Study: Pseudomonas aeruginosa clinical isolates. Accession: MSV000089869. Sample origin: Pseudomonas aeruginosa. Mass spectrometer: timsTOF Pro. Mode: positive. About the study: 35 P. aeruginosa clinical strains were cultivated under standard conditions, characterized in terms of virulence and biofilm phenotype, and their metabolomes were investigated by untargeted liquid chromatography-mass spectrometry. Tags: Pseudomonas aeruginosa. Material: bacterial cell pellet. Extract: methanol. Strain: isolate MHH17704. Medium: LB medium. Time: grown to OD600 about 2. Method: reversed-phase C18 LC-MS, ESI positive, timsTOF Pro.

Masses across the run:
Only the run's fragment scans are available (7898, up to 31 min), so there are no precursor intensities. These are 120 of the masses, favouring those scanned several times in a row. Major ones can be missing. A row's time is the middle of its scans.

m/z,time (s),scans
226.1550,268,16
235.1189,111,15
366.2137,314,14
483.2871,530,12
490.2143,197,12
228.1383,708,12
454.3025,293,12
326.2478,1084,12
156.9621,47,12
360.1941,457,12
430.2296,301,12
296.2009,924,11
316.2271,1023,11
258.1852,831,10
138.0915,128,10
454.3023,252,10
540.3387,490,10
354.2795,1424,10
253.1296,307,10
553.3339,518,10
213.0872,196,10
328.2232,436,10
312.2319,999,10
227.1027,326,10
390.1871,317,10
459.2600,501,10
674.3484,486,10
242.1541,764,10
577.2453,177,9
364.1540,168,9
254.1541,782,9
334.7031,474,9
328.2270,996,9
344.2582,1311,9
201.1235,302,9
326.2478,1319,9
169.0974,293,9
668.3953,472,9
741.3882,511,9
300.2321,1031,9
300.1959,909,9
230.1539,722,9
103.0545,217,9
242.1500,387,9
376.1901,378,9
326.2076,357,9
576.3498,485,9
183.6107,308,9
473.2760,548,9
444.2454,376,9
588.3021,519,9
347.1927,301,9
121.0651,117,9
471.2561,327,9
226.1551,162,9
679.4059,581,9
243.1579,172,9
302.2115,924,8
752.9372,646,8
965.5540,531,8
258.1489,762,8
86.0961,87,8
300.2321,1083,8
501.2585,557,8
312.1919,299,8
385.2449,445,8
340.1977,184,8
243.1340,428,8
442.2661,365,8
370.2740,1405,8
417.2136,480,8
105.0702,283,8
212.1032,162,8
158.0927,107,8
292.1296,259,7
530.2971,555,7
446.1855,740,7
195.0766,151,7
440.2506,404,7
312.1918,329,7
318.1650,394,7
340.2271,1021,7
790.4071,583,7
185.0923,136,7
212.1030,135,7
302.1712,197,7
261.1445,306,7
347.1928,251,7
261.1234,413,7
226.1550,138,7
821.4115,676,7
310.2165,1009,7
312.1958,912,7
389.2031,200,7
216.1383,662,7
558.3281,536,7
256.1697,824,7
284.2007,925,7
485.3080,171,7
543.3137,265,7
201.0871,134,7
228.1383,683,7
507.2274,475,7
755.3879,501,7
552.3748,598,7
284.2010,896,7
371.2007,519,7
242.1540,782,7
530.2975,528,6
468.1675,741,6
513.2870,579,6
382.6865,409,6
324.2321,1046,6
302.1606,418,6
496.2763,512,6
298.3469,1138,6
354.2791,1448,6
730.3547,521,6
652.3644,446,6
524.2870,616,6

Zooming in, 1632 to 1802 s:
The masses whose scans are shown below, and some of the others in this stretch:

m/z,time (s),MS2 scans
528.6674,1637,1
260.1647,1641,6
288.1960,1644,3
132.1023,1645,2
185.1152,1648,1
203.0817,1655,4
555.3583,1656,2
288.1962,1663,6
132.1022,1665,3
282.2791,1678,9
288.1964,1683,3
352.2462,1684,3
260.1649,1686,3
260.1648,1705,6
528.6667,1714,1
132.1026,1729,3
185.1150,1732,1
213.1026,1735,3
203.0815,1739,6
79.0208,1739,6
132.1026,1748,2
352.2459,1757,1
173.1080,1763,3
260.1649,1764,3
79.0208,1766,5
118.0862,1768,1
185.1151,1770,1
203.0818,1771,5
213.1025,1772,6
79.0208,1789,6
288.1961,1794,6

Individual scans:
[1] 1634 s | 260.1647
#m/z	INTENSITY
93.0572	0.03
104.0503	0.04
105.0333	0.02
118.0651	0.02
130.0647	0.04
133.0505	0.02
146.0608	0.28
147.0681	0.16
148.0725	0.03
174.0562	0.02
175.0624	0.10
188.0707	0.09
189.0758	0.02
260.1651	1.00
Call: Tentative: 2-heptyl-3-hydroxy-4(1H)-Quinolone (C16H21NO2, [M+H]+), C(CCC)CCCc1[nH]c2ccccc2c(=O)c1O, or a close isomer. Class: Organoheterocyclic compounds / Quinolines and derivatives.
Fragment ions: 93.0572 C6H7N+•; 104.0503 C7H6N+ (loss of C9H16O2); 105.0333 C7H5O+ (loss of C9H17NO); 118.0651 C8H8N+ (loss of C8H14O2); 130.0647 C9H8N+ (loss of C7H14O2); 146.0608 C9H8NO+ (loss of C7H14O); 147.0681 C9H9NO+•; 175.0624 C10H9NO2+•; 188.0707 C11H10NO2+ (loss of C5H12); 260.1651 precursor

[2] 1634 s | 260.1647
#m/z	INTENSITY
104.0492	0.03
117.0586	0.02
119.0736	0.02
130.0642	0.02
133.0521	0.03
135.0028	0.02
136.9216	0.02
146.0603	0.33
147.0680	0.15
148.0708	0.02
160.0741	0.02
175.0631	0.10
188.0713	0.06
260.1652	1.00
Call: Level 3: C16H21NO2 | [M+H]+ | 2-heptyl-3-hydroxy-4(1H)-Quinolone or isomer | CCCCCCCc1[nH]c2ccccc2c(=O)c1O. Belongs to Organoheterocyclic compounds / Quinolines and derivatives.
Fragment ions: 104.0492 C7H6N+ (loss of C9H16O2); 146.0603 C9H8NO+ (loss of C7H14O); 147.0680 C9H9NO+•; 175.0631 C10H9NO2+•; 188.0713 C11H10NO2+ (loss of C5H12); 260.1652 precursor

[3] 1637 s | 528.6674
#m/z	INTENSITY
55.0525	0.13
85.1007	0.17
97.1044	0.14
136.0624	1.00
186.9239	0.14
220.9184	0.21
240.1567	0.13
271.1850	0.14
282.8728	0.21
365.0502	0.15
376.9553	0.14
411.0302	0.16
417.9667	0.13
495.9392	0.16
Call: Small ions: 136.0624 C5H6N5+, 85.1007 C6H13+. Often a marker: 136.0624 (protonated adenine); isomers are possible. No formula scored well. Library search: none.

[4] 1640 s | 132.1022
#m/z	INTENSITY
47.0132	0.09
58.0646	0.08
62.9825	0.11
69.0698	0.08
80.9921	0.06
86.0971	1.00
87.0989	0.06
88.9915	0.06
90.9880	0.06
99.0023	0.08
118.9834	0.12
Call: C6H14NO2+; most likely C6H13NO2 as [M+H]+. No structure assigned. Likely class: Carboxylic acids and derivatives.
Fragment ions: 47.0132 CH3O2+ (loss of C5H11N); 58.0646 C3H8N+ (loss of C3H6O2); 69.0698 C5H9+ (loss of CH5NO2); 86.0971 C5H12N+ (loss of CH2O2)

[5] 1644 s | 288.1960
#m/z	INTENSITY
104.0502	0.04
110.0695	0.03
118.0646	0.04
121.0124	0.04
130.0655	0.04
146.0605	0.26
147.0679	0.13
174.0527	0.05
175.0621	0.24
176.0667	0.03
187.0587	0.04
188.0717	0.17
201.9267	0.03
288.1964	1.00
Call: Tentative composition C18H26NO2+. The call may need more than this one scan.
Fragment ions: 104.0502 C7H6N+ (loss of C11H20O2); 118.0646 C8H8N+ (loss of C10H18O2); 130.0655 C9H8N+ (loss of C9H18O2); 146.0605 C9H8NO+ (loss of C9H18O); 147.0679 C9H9NO+•; 175.0621 C10H9NO2+•; 188.0717 C11H10NO2+ (loss of C7H16); 288.1964 precursor

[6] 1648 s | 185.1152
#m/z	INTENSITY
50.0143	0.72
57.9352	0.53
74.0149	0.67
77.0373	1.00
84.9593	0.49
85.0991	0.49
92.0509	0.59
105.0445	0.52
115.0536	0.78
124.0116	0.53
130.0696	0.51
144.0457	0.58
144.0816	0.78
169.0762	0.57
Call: No formula scored well. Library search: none.

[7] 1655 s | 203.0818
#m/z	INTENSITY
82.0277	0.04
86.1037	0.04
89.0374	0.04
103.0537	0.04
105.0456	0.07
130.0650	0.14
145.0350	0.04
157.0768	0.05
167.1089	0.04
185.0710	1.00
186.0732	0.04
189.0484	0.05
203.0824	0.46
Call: [M+H]+ of C11H10N2O2, probably Vasicinone, O=c1c2ccccc2nc2n1CCC2O. Likely class: Diazanaphthalenes. A better scan would help confirm this.
Fragment ions: 103.0537 C8H7+ (loss of C3H4N2O2); 105.0456 C6H5N2+ (loss of C5H6O2); 130.0650 C9H8N+ (loss of C2H3NO2); 157.0768 C10H9N2+ (loss of CH2O2); 185.0710 C11H9N2O+ (loss of H2O); 203.0824 precursor
Possible structures for C11H10N2O2 [M+H]+ (probability): Vasicinone, O=c1c2ccccc2nc2n1CCC2O 81%; not listed 19%

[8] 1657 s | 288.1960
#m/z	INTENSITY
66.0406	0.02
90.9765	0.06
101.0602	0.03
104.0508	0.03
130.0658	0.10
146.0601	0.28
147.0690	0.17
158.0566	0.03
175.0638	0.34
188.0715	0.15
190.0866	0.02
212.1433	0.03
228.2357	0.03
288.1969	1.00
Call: The ion is C18H26NO2+. Likely class: Quinolines and derivatives.
Fragment ions: 101.0602 C5H9O2+ (loss of C13H17N); 130.0658 C9H8N+ (loss of C9H18O2); 146.0601 C9H8NO+ (loss of C9H18O); 147.0690 C9H9NO+•; 175.0638 C10H9NO2+•; 188.0715 C11H10NO2+ (loss of C7H16); 190.0866 C11H12NO2+ (loss of C7H14); 212.1433 C15H18N+ (loss of C3H8O2); 288.1969 precursor

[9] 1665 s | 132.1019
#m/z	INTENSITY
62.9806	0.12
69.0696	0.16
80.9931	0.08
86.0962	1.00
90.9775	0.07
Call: C6H14NO2+; most likely C6H13NO2 as [M+H]+. No structure assigned. Likely class: Carboxylic acids and derivatives.
Fragment ions: 69.0696 C5H9+ (loss of CH5NO2); 86.0962 C5H12N+ (loss of CH2O2)
Possible structures for C6H13NO2 [M+H]+ (probability): Isoleucine, CCC(C)C(N)C(=O)O 28%; Leucine, CC(C)CC(N)C(=O)O 8%; Norleucine, CCCCC(N)C(=O)O 6%; not listed 58%

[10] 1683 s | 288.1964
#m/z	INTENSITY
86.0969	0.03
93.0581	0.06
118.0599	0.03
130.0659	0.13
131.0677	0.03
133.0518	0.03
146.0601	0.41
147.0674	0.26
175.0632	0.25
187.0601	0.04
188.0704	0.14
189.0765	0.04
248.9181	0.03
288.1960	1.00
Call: The ion is C18H26NO2+. Likely class: Quinolines and derivatives.
Fragment ions: 86.0969 C5H12N+; 93.0581 C6H7N+•; 130.0659 C9H8N+ (loss of C9H18O2); 146.0601 C9H8NO+ (loss of C9H18O); 147.0674 C9H9NO+•; 175.0632 C10H9NO2+•; 188.0704 C11H10NO2+ (loss of C7H16); 288.1960 precursor

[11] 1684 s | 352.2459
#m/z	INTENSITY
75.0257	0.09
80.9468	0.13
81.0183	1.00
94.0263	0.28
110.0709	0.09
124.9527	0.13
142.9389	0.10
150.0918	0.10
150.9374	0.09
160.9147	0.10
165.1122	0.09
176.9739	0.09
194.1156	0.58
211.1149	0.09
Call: Tentative composition C18H35NNaO4+.
Fragment ions: 94.0263 C3H5NNaO+; 150.0918 C9H12NO+; 165.1122 C7H17O4+ (loss of C11H18NNa); 194.1156 C9H17NNaO2+ (loss of C9H18O2)

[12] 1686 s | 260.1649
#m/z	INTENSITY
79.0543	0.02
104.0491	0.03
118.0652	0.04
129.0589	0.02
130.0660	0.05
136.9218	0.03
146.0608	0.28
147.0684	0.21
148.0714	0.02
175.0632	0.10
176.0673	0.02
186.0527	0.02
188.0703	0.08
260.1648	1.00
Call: Level 3: C16H21NO2 | [M+H]+ | 2-heptyl-3-hydroxy-4(1H)-Quinolone or isomer | CCCCCCCc1[nH]c2ccccc2c(=O)c1O. (Quinolines and derivatives).
Fragment ions: 104.0491 C7H6N+ (loss of C9H16O2); 118.0652 C8H8N+ (loss of C8H14O2); 130.0660 C9H8N+ (loss of C7H14O2); 146.0608 C9H8NO+ (loss of C7H14O); 147.0684 C9H9NO+•; 175.0632 C10H9NO2+•; 188.0703 C11H10NO2+ (loss of C5H12); 260.1648 precursor

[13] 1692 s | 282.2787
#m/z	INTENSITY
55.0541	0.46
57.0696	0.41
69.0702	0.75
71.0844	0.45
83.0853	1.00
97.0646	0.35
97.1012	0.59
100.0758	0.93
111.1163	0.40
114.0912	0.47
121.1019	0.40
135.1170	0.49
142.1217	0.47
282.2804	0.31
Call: Tentatively the lipid FA 18:1 amide (C18H35NO, [M+H]+).
Fragment ions: 55.0541 C4H7+; 57.0696 C4H9+; 69.0702 C5H9+; 83.0853 C6H11+ (loss of C12H25NO); 97.0646 C6H9O+ (loss of C12H27N); 97.1012 C7H13+ (loss of C11H23NO); 100.0758 C5H10NO+ (loss of C13H26); 111.1163 C8H15+ (loss of C10H21NO); 114.0912 C6H12NO+ (loss of C12H24); 121.1019 C9H13+; 135.1170 C10H15+; 282.2804 precursor

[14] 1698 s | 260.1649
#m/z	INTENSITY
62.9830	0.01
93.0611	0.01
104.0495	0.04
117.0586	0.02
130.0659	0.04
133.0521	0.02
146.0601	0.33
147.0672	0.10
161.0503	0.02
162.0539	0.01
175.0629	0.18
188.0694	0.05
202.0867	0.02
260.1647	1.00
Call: Small ions: 130.0659 C9H8N+, 104.0495 C7H6N+. No formula scored well. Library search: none.

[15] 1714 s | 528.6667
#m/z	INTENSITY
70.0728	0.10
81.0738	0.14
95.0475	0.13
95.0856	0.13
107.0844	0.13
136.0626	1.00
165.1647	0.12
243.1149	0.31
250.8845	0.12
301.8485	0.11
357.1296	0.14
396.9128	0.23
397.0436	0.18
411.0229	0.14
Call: Small ions: 95.0856 C7H11+. No formula scored well. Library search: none.

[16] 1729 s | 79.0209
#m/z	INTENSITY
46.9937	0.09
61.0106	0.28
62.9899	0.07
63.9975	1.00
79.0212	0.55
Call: [M+H]+ of C2H6OS, probably Dimethyl sulfoxide, C[S+](C)[O-].
Fragment ions: 61.0106 C2H5S+ (loss of H2O); 62.9899 CH3OS+ (loss of CH4); 79.0212 precursor
Possible structures for C2H6OS [M+H]+ (probability): Dimethyl sulfoxide, C[S+](C)[O-] 78%; not listed 22%

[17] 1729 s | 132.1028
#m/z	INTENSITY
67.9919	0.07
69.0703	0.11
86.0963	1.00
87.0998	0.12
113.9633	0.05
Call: Small ions: 86.0963 C5H12N+, 69.0703 C5H9+. Often a marker: 86.0963 (leucine or isoleucine immonium); isomers are possible. No formula scored well. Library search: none.

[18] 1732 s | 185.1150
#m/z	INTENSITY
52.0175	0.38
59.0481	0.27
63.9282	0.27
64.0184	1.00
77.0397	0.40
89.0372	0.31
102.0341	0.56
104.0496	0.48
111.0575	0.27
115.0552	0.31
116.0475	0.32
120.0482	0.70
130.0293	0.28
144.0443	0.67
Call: No formula scored well. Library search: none.

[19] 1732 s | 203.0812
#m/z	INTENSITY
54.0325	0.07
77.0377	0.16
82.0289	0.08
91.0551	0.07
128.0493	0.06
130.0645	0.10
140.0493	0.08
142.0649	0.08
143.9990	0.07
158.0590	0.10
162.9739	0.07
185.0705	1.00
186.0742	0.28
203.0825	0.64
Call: [M+H]+ of C11H10N2O2; best candidate, uncertain: Vasicinone, O=c1c2ccccc2nc2n1CCC2O. A better scan would help confirm this.
Fragment ions: 82.0289 C4H4NO+ (loss of C7H7NO); 91.0551 C7H7+ (loss of C4H4N2O2); 128.0493 C9H6N+ (loss of C2H5NO2); 130.0645 C9H8N+ (loss of C2H3NO2); 140.0493 C10H6N+ (loss of CH5NO2); 142.0649 C10H8N+ (loss of CH3NO2); 185.0705 C11H9N2O+ (loss of H2O); 203.0825 precursor
Possible structures for C11H10N2O2 [M+H]+ (probability): Vasicinone, O=c1c2ccccc2nc2n1CCC2O 54%; not listed 46%

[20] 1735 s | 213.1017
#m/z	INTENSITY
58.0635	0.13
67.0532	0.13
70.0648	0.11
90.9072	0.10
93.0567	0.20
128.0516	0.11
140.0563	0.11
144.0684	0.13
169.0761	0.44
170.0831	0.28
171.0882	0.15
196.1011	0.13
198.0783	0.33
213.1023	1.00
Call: C13H13N2O+; most likely C13H12N2O as [M+H]+. No structure assigned.

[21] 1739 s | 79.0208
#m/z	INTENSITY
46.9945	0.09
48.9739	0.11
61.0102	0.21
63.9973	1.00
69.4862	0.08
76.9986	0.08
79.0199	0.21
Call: [M+H]+ of C2H6OS, probably Dimethyl sulfoxide, C[S+](C)[O-].
Fragment ions: 46.9945 CH3S+ (loss of CH4O); 48.9739 HOS+ (loss of C2H6); 61.0102 C2H5S+ (loss of H2O)
Possible structures for C2H6OS [M+H]+ (probability): Dimethyl sulfoxide, C[S+](C)[O-] 78%; not listed 22%

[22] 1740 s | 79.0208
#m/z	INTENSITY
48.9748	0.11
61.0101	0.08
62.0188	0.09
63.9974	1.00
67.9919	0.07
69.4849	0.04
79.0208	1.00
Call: [M+H]+ of C2H6OS, probably Dimethyl sulfoxide, C[S+](C)[O-].
Fragment ions: 48.9748 HOS+ (loss of C2H6); 61.0101 C2H5S+ (loss of H2O); 79.0208 precursor
Possible structures for C2H6OS [M+H]+ (probability): Dimethyl sulfoxide, C[S+](C)[O-] 89%; not listed 11%

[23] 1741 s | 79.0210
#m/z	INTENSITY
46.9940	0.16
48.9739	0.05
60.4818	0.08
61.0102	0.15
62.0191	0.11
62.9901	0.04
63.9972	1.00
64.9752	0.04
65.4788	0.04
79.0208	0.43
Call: [M+H]+ of C2H6OS, probably Dimethyl sulfoxide, C[S+](C)[O-].
Fragment ions: 48.9739 HOS+ (loss of C2H6); 61.0102 C2H5S+ (loss of H2O); 62.9901 CH3OS+ (loss of CH4); 79.0208 precursor
Possible structures for C2H6OS [M+H]+ (probability): Dimethyl sulfoxide, C[S+](C)[O-] 78%; not listed 22%

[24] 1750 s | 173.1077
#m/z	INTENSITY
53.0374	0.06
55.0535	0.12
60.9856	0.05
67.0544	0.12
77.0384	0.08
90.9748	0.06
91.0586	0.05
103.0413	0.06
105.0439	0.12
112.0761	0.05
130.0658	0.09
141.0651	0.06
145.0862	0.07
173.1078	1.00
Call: Tentative composition C11H13N2+. A better scan would help confirm this.

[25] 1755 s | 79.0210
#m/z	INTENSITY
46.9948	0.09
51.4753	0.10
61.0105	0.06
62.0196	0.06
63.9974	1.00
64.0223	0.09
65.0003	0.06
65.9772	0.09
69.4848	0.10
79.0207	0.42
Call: [M+H]+ of C2H6OS, probably Dimethyl sulfoxide, C[S+](C)[O-].
Fragment ions: 46.9948 CH3S+ (loss of CH4O); 61.0105 C2H5S+ (loss of H2O); 79.0207 precursor
Possible structures for C2H6OS [M+H]+ (probability): Dimethyl sulfoxide, C[S+](C)[O-] 77%; not listed 23%

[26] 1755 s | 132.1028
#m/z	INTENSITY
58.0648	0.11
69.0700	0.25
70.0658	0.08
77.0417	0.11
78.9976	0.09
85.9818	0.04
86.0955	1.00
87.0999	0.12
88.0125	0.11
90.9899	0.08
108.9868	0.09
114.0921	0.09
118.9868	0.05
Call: Small ions: 114.0921 C6H12NO+, 69.0700 C5H9+, 58.0648 C3H8N+. No formula scored well. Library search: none.

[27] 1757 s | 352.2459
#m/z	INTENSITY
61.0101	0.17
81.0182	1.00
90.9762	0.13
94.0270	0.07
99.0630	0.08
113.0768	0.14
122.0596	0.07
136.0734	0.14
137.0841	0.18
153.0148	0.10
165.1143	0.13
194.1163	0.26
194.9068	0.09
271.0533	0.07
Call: Tentative composition C18H35NNaO4+.
Fragment ions: 94.0270 C3H5NNaO+; 122.0596 C7H8NO+; 136.0734 C6H11NNaO+; 137.0841 C8H11NO+•; 165.1143 C10H15NO+•; 194.1163 C9H17NNaO2+ (loss of C9H18O2)
Possible structures for C18H35NO4 [M+Na]+ (probability): CCCCCCCCC1OOC(CCCCCCCC(N)=O)O1 (in silico) 14%; not listed 86%

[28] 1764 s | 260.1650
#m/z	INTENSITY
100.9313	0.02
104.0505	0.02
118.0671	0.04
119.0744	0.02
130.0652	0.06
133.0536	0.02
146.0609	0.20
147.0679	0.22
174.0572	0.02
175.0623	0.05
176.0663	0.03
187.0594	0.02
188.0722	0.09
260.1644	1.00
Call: Small ions: 130.0652 C9H8N+. Often a marker: 130.0652 (indole methylene); isomers are possible. No formula scored well. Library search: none.

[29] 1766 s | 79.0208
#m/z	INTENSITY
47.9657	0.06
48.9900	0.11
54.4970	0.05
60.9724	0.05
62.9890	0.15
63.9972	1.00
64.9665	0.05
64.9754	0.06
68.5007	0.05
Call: [M+H]+ of C2H6OS, probably Dimethyl sulfoxide, C[S+](C)[O-]. A better scan would help confirm this.
Fragment ions: 62.9890 CH3OS+ (loss of CH4)
Possible structures for C2H6OS [M+H]+ (probability): Dimethyl sulfoxide, C[S+](C)[O-] 73%; not listed 27%

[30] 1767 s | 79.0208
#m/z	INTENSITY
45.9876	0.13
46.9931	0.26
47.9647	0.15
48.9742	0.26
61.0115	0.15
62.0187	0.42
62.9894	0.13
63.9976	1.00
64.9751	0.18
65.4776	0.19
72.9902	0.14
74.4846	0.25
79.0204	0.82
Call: [M+H]+ of C2H6OS, probably Dimethyl sulfoxide, C[S+](C)[O-].
Fragment ions: 48.9742 HOS+ (loss of C2H6); 61.0115 C2H5S+ (loss of H2O); 62.9894 CH3OS+ (loss of CH4); 79.0204 precursor
Possible structures for C2H6OS [M+H]+ (probability): Dimethyl sulfoxide, C[S+](C)[O-] 75%; not listed 25%

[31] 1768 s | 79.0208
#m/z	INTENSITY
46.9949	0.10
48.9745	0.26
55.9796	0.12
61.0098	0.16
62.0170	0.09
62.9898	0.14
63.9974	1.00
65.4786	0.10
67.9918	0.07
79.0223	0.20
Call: [M+H]+ of C2H6OS, probably Dimethyl sulfoxide, C[S+](C)[O-].
Fragment ions: 46.9949 CH3S+ (loss of CH4O); 48.9745 HOS+ (loss of C2H6); 61.0098 C2H5S+ (loss of H2O); 62.9898 CH3OS+ (loss of CH4); 79.0223 precursor
Possible structures for C2H6OS [M+H]+ (probability): Dimethyl sulfoxide, C[S+](C)[O-] 77%; not listed 23%

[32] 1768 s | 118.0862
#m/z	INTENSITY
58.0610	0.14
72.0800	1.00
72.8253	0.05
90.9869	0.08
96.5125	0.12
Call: The ion is C5H12NO2+.
Fragment ions: 72.0800 C4H10N+ (loss of CH2O2)

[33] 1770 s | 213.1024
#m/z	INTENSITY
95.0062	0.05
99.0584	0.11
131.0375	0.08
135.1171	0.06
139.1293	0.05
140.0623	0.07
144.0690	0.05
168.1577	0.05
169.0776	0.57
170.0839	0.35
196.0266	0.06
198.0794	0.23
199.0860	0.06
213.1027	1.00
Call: The ion is C13H13N2O+. A better scan would help confirm this.

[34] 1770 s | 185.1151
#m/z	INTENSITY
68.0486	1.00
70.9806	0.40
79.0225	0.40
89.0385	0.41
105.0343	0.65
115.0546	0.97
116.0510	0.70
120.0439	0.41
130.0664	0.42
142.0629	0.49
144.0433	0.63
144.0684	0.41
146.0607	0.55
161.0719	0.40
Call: No formula scored well. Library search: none.

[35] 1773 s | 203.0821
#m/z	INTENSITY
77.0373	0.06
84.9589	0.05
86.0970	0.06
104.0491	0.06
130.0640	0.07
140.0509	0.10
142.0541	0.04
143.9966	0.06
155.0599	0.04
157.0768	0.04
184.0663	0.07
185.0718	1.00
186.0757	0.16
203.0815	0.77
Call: [M+H]+ of C11H10N2O2; best candidate, uncertain: Vasicinone, O=c1c2ccccc2nc2n1CCC2O. A better scan would help confirm this.
Fragment ions: 104.0491 C7H6N+ (loss of C4H5NO2); 155.0599 C10H7N2+ (loss of CH4O2); 157.0768 C10H9N2+ (loss of CH2O2); 185.0718 C11H9N2O+ (loss of H2O); 203.0815 precursor
Possible structures for C11H10N2O2 [M+H]+ (probability): Vasicinone, O=c1c2ccccc2nc2n1CCC2O 54%; not listed 46%

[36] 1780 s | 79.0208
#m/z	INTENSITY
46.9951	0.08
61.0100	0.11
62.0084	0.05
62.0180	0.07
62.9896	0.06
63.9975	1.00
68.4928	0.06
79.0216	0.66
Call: [M+H]+ of C2H6OS, probably Dimethyl sulfoxide, C[S+](C)[O-].
Fragment ions: 46.9951 CH3S+ (loss of CH4O); 61.0100 C2H5S+ (loss of H2O); 62.9896 CH3OS+ (loss of CH4); 79.0216 precursor
Possible structures for C2H6OS [M+H]+ (probability): Dimethyl sulfoxide, C[S+](C)[O-] 78%; not listed 22%

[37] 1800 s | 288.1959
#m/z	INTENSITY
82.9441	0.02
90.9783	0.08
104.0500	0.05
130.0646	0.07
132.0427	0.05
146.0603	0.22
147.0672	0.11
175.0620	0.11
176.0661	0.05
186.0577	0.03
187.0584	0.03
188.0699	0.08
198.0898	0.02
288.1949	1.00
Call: Tentative composition C18H26NO2+. The call may need more than this one scan.

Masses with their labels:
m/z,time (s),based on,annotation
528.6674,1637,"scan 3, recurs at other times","unlabelled (perhaps background, or a peak's tail)"
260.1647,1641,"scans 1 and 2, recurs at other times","tentatively 2-heptyl-3-hydroxy-4(1H)-Quinolone or an isomer, C16H21NO2 [M+H]+ (perhaps background, or a peak's tail)"
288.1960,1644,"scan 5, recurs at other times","tentatively C18H26NO2+ (perhaps background, or a peak's tail)"
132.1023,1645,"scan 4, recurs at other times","probably C6H13NO2 [M+H]+ (perhaps background, or a peak's tail)"
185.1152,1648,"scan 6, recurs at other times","unlabelled (perhaps background, or a peak's tail)"
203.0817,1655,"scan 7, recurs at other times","likely Vasicinone, C11H10N2O2 [M+H]+ (perhaps background, or a peak's tail)"
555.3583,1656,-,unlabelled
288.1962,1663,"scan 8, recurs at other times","C18H26NO2+ (perhaps background, or a peak's tail)"
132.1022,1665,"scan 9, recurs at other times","probably C6H13NO2 [M+H]+ (perhaps background, or a peak's tail)"
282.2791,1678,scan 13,"tentatively FA 18:1 amide, C18H35NO [M+H]+, usually a lab contaminant"
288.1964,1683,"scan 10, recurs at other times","C18H26NO2+ (perhaps background, or a peak's tail)"
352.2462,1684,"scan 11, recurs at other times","tentatively C18H35NNaO4+ (perhaps background, or a peak's tail)"
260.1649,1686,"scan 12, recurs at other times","tentatively 2-heptyl-3-hydroxy-4(1H)-Quinolone or an isomer, C16H21NO2 [M+H]+ (perhaps background, or a peak's tail)"
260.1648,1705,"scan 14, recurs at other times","unlabelled (perhaps background, or a peak's tail)"
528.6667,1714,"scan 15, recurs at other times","unlabelled (perhaps background, or a peak's tail)"
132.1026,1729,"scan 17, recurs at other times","unlabelled (perhaps background, or a peak's tail)"
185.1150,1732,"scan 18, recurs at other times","unlabelled (perhaps background, or a peak's tail)"
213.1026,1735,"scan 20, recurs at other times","probably C13H12N2O [M+H]+ (perhaps background, or a peak's tail)"
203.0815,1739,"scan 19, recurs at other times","tentatively Vasicinone, C11H10N2O2 [M+H]+ (perhaps background, or a peak's tail)"
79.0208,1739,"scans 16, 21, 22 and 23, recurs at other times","likely Dimethyl sulfoxide, C2H6OS [M+H]+, usually a lab contaminant (perhaps background, or a peak's tail)"
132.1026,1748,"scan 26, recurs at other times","unlabelled (perhaps background, or a peak's tail)"
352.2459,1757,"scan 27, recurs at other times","tentatively C18H35NNaO4+ (perhaps background, or a peak's tail)"
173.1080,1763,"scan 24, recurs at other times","tentatively C11H13N2+ (perhaps background, or a peak's tail)"
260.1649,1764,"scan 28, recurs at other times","unlabelled (perhaps background, or a peak's tail)"
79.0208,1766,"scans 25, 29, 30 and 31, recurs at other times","likely Dimethyl sulfoxide, C2H6OS [M+H]+, usually a lab contaminant (perhaps background, or a peak's tail)"
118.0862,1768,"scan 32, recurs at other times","C5H12NO2+ (perhaps background, or a peak's tail)"
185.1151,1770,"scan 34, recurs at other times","unlabelled (perhaps background, or a peak's tail)"
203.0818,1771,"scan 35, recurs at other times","tentatively Vasicinone, C11H10N2O2 [M+H]+ (perhaps background, or a peak's tail)"
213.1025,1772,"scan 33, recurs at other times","probably C13H13N2O+ (perhaps background, or a peak's tail)"
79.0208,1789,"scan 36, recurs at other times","likely Dimethyl sulfoxide, C2H6OS [M+H]+, usually a lab contaminant (perhaps background, or a peak's tail)"
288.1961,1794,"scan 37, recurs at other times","tentatively C18H26NO2+ (perhaps background, or a peak's tail)"